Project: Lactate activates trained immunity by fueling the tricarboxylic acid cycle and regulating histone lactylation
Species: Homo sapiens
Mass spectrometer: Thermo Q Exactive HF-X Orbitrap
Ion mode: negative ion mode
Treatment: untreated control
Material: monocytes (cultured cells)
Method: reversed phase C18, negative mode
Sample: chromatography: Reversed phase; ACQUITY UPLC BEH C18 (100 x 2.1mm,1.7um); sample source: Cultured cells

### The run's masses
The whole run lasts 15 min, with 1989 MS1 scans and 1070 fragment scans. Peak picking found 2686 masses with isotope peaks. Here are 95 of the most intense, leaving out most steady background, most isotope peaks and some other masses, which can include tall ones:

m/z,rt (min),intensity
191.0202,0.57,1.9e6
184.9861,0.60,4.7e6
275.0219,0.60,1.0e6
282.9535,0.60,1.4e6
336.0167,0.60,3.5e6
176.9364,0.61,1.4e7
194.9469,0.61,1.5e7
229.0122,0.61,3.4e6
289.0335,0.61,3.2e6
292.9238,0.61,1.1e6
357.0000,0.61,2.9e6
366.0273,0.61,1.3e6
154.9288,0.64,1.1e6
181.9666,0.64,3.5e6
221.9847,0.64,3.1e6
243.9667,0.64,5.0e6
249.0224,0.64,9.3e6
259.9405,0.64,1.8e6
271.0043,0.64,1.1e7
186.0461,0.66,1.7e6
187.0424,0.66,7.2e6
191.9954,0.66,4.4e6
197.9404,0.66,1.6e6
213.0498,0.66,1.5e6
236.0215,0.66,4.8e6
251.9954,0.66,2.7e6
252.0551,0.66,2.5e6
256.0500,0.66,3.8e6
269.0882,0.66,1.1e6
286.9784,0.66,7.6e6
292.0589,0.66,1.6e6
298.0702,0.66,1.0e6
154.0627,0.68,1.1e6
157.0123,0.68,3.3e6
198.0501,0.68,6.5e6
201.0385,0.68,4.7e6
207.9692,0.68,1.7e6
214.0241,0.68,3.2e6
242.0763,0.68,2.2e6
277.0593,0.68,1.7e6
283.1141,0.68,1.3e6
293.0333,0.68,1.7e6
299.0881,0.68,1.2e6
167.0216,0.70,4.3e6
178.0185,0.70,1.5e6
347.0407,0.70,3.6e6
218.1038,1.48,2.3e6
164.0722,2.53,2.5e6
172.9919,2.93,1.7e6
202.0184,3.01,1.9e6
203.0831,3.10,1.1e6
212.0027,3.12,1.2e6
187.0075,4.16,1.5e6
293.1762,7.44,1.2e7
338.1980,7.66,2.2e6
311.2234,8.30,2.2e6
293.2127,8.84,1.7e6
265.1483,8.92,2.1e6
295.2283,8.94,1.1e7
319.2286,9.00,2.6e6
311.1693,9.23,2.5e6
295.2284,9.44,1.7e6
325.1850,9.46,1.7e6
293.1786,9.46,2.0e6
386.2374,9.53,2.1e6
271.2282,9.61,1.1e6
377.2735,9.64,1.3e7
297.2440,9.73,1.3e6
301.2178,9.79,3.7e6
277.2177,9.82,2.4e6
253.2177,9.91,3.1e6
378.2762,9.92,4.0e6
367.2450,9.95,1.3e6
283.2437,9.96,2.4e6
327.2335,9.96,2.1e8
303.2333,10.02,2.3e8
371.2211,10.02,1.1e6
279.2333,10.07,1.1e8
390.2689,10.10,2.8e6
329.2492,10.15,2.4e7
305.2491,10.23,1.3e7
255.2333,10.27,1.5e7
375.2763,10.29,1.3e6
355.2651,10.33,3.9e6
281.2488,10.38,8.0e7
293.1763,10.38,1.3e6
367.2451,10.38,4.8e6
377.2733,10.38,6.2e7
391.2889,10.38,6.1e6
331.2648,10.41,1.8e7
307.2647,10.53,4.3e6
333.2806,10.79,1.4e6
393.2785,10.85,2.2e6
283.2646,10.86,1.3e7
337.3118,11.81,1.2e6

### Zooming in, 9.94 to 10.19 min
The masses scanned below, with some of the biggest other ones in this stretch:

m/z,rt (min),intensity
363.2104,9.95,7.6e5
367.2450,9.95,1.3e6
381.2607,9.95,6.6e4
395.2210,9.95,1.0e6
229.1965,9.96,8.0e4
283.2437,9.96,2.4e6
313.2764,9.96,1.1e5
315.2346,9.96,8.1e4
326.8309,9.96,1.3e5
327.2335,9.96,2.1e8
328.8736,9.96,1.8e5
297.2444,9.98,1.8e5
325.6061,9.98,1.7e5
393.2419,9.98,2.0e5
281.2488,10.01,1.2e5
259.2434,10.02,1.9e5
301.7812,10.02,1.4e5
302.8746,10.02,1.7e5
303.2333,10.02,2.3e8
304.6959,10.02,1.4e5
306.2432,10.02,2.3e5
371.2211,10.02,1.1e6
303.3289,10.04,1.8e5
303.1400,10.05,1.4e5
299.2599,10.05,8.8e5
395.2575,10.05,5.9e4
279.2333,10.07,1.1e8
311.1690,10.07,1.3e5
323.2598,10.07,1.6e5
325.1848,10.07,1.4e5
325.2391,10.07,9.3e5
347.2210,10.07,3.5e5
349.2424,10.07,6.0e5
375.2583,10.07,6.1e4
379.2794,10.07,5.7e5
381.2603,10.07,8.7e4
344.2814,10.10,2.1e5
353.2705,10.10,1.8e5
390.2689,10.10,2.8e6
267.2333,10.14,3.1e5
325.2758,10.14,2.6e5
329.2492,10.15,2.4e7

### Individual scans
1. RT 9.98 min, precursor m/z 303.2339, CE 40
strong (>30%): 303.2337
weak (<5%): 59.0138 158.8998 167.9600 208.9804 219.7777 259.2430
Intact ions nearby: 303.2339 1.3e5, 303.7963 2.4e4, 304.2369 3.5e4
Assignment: C20H31O2-; most likely C20H32O2 as [M-H]-. No structure assigned.

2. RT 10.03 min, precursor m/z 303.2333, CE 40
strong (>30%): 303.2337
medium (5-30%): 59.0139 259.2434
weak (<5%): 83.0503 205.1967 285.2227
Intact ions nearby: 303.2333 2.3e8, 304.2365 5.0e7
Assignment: FA 20:4, C20H32O2, [M-H]- (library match).
Peak formulas, by exact mass:
59.0139: C2H3O2-
83.0503: C5H7O-
205.1967: C15H25-
259.2434: C19H31-
285.2227: C20H29O-
303.2337: C20H31O2- precursor

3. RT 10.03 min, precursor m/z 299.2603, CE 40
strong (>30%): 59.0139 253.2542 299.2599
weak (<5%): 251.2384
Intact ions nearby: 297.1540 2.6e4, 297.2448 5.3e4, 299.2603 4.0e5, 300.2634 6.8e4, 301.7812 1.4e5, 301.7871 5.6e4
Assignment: The ion is C18H35O3-. Estimated probability 1.00. Class: Fatty Acyls.
Peak formulas, by exact mass:
59.0139: C2H3O2-
251.2384: C17H31O-
253.2542: C17H33O-
299.2599: C18H35O3- precursor

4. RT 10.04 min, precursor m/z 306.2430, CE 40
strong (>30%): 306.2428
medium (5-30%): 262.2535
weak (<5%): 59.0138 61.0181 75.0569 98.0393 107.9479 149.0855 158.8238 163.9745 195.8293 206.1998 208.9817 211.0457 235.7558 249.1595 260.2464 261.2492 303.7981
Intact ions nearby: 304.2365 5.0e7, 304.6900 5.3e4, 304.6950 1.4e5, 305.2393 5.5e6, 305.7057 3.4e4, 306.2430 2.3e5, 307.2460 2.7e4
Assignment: Mass differences fit CO2 to 262.2535.

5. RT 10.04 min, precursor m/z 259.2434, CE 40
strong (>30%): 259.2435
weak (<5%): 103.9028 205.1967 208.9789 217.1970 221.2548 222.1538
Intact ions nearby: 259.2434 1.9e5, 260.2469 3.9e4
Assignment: Comes out with scan 2, which has this ion among its fragments, so it may be a piece formed before the scan. From this scan alone: The ion is C19H31-. May be an in-source fragment.

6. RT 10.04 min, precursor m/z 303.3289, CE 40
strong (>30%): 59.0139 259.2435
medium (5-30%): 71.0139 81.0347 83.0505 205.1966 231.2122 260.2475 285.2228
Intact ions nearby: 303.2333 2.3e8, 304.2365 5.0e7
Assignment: No annotation. The spectrum may be mixed.

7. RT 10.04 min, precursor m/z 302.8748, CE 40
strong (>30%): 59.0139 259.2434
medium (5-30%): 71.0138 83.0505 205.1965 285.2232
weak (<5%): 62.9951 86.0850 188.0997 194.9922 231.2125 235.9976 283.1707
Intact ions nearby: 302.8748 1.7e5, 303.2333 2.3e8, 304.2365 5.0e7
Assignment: No confident match or formula. The spectrum may be mixed.

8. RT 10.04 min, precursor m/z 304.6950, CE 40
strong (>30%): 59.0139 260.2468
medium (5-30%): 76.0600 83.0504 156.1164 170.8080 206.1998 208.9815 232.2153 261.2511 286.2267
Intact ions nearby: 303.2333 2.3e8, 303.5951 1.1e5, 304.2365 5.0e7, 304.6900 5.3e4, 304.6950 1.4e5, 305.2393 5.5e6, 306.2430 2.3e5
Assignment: Unassigned. The spectrum may be mixed.

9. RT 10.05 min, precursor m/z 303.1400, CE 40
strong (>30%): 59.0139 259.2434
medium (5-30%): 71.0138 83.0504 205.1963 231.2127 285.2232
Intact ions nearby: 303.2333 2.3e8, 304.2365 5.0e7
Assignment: No confident match or formula. The spectrum may be mixed.

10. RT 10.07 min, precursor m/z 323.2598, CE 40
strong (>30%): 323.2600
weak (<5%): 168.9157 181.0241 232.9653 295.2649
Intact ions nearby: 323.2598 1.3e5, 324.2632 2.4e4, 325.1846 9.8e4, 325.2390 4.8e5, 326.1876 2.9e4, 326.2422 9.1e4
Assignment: The ion is C20H35O3-.

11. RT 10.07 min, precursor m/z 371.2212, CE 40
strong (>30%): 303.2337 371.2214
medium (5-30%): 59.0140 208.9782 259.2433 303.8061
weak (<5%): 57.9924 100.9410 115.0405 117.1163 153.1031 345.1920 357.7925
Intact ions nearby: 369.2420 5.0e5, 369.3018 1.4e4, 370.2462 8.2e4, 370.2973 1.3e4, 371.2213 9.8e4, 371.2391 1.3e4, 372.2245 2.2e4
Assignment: Appears at about the same time as scan 2, and together they fit one molecule, C20H32O2, as [M-H]- there and [M-H+HCOONa]- here. Likely the lipid FA 20:4 (C20H32O2, [M-H+HCOONa]-). This ion alone may not settle the call. Estimated probability 0.88.
Peak formulas, by exact mass:
59.0140: C2H3O2-
259.2433: C19H31-
303.2337: C20H31O2-
371.2214: C21H32NaO4- precursor

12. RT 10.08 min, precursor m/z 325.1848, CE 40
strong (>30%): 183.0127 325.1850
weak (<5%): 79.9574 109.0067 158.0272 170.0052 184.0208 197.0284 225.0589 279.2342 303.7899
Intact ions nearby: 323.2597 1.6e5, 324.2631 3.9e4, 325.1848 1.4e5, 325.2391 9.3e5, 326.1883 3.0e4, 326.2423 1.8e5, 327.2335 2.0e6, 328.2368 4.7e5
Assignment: Tentatively 4-dodecan-6-ylbenzenesulfonic acid, CCCCCCC(CCCCC)c1ccc(S(=O)(=O)O)cc1 or a related isomer (C18H30O3S, [M-H]-). Estimated probability 0.51. The spectrum may be mixed.
Peak formulas, by exact mass:
183.0127: C8H7O3S-
325.1850: C18H29O3S- precursor

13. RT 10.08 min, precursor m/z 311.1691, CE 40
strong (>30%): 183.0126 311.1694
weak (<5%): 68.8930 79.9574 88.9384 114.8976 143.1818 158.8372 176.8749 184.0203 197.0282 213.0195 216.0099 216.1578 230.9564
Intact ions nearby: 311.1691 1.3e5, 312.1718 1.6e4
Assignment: C17H27O3S-; most likely C17H28O3S as [M-H]-. No structure assigned. Estimated probability 0.97.
Ranked candidates for C17H28O3S [M-H]-:
4-undecan-3-ylbenzenesulfonic acid, CCCCCCCCC(CC)c1ccc(S(=O)(=O)O)cc1, p=0.13
4-undecan-6-ylbenzenesulfonic acid, CCCCCC(CCCCC)c1ccc(S(=O)(=O)O)cc1, p=0.11
C11-LAS, CCCCCCC(CCCC)c1ccc(S(=O)(=O)O)cc1, p=0.07
4-undecan-2-ylbenzenesulfonic acid, CCCCCCCCCC(C)c1ccc(S(=O)(=O)O)cc1, p=0.07
none of these, p=0.62
Peak formulas, by exact mass:
183.0126: C8H7O3S-
197.0282: C9H9O3S-
311.1694: C17H27O3S- precursor

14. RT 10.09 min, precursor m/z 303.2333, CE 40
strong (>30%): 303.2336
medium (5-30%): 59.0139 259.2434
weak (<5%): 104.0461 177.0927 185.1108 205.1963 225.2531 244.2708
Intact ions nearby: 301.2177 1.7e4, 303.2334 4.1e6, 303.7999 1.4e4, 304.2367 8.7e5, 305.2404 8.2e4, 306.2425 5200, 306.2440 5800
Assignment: The ion is C20H31O2-. Estimated probability 1.00.
Peak formulas, by exact mass:
59.0139: C2H3O2-
177.0927: C11H13O2-
205.1963: C15H25-
259.2434: C19H31-
303.2336: C20H31O2- precursor

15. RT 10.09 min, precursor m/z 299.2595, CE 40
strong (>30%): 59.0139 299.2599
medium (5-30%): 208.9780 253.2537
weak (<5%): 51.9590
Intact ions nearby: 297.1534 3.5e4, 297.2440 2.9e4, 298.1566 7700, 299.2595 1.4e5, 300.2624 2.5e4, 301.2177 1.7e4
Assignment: The ion is C18H35O3-. Estimated probability 1.00.
Peak formulas, by exact mass:
59.0139: C2H3O2-
253.2537: C17H33O-
299.2599: C18H35O3- precursor

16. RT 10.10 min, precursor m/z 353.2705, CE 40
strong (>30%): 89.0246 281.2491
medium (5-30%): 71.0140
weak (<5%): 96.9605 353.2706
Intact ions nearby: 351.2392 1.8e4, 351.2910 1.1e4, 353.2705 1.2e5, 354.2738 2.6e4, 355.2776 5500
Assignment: A weak lead: FA 18:1 ester of lactic acid, C21H38O4, [M-H]-. Estimated probability 0.60.
Peak formulas, by exact mass:
71.0140: C3H3O2-
89.0246: C3H5O3-
281.2491: C18H33O2-
353.2706: C21H37O4- precursor

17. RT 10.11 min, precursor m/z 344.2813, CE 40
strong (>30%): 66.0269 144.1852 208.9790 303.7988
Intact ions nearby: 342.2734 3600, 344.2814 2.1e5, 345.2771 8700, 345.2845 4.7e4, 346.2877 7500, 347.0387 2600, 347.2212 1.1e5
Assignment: Ion formula probably C19H38NO4-. Some main peaks are unassigned, so the spectrum may be mixed.

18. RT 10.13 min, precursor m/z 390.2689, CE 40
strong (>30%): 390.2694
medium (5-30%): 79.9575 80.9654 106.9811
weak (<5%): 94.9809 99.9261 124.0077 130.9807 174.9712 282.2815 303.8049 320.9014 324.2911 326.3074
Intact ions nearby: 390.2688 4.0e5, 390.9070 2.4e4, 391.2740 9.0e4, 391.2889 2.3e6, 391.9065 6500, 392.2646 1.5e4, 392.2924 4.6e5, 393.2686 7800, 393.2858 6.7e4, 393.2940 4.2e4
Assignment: Tentatively Tau-C18:0, CCCCCCCCCCCCCCCCCC(=O)NCCS(=O)(=O)O or a related isomer (C20H41NO4S, [M-H]-). Estimated probability 0.60.
Peak formulas, by exact mass:
80.9654: HO3S-
106.9811: C2H3O3S-
124.0077: C2H6NO3S-
390.2694: C20H40NO4S- precursor

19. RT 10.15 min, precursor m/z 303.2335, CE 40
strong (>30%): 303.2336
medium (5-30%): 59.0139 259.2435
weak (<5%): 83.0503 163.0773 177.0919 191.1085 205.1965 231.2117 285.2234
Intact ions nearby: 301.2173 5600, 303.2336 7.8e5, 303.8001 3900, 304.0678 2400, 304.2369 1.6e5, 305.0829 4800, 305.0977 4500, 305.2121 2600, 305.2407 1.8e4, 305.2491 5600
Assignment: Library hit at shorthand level: FA 20:4 | C20H32O2 | [M-H]-.
Peak formulas, by exact mass:
59.0139: C2H3O2-
83.0503: C5H7O-
163.0773: C10H11O2-
177.0919: C11H13O2-
191.1085: C12H15O2-
205.1965: C15H25-
231.2117: C17H27-
259.2435: C19H31-
285.2234: C20H29O-
303.2336: C20H31O2- precursor

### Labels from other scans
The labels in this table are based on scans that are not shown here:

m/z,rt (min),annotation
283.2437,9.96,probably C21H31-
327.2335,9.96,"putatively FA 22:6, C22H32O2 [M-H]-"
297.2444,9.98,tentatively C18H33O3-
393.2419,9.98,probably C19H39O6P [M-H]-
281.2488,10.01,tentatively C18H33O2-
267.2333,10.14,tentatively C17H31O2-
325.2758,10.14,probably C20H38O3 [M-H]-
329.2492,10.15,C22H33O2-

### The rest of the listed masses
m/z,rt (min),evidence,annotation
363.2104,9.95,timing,probably [M+Cl]- of the molecule that gives 327.2335 (putatively FA 22:6)
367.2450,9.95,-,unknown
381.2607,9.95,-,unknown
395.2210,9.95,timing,probably [M-H+HCOONa]- of the molecule that gives 327.2335 (putatively FA 22:6)
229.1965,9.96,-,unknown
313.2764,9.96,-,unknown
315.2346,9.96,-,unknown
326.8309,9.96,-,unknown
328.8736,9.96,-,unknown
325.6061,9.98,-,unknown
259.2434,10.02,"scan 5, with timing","C19H31-, probably an in-source fragment of the molecule that gives 303.2333 (putatively FA 20:4)"
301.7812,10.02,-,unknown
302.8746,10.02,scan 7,unknown
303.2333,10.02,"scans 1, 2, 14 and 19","putatively FA 20:4, C20H32O2 [M-H]-"
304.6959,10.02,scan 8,unknown
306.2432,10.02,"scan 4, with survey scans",probably an isotope peak of 303.2333
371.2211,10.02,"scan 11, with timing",probably [M-H+HCOONa]- of the molecule that gives 303.2333 (putatively FA 20:4)
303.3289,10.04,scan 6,unknown
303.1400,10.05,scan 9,unknown
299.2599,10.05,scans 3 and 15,C18H35O3-
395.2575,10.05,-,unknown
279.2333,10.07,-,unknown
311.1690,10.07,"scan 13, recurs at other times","probably C17H28O3S [M-H]- (perhaps background, or a peak's tail)"
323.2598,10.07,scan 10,probably C20H35O3-
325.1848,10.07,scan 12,"tentatively 4-dodecan-6-ylbenzenesulfonic acid or an isomer, C18H30O3S [M-H]- (the spectrum may be mixed), usually a lab contaminant"
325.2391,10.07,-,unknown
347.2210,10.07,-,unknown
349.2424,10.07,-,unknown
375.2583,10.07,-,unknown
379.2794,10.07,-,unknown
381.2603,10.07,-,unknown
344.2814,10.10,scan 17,tentatively C19H38NO4- (the spectrum may be mixed)
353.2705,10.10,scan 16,"tentatively FA 18:1 ester of lactic acid, C21H38O4 [M-H]-"
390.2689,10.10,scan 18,"tentatively Tau-C18:0 or an isomer, C20H41NO4S [M-H]-"

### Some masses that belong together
- At 9.96 min, 3 masses probably come from one molecule, putatively FA 22:6 (C22H32O2): 327.2335 [M-H]-, 363.2104 [M+Cl]- and 395.2210 [M-H+HCOONa]-.
- At 10.02 min, 3 masses probably come from one molecule, putatively FA 20:4 (C20H32O2): 303.2333 [M-H]-, 371.2211 [M-H+HCOONa]- and 259.2434 fragment.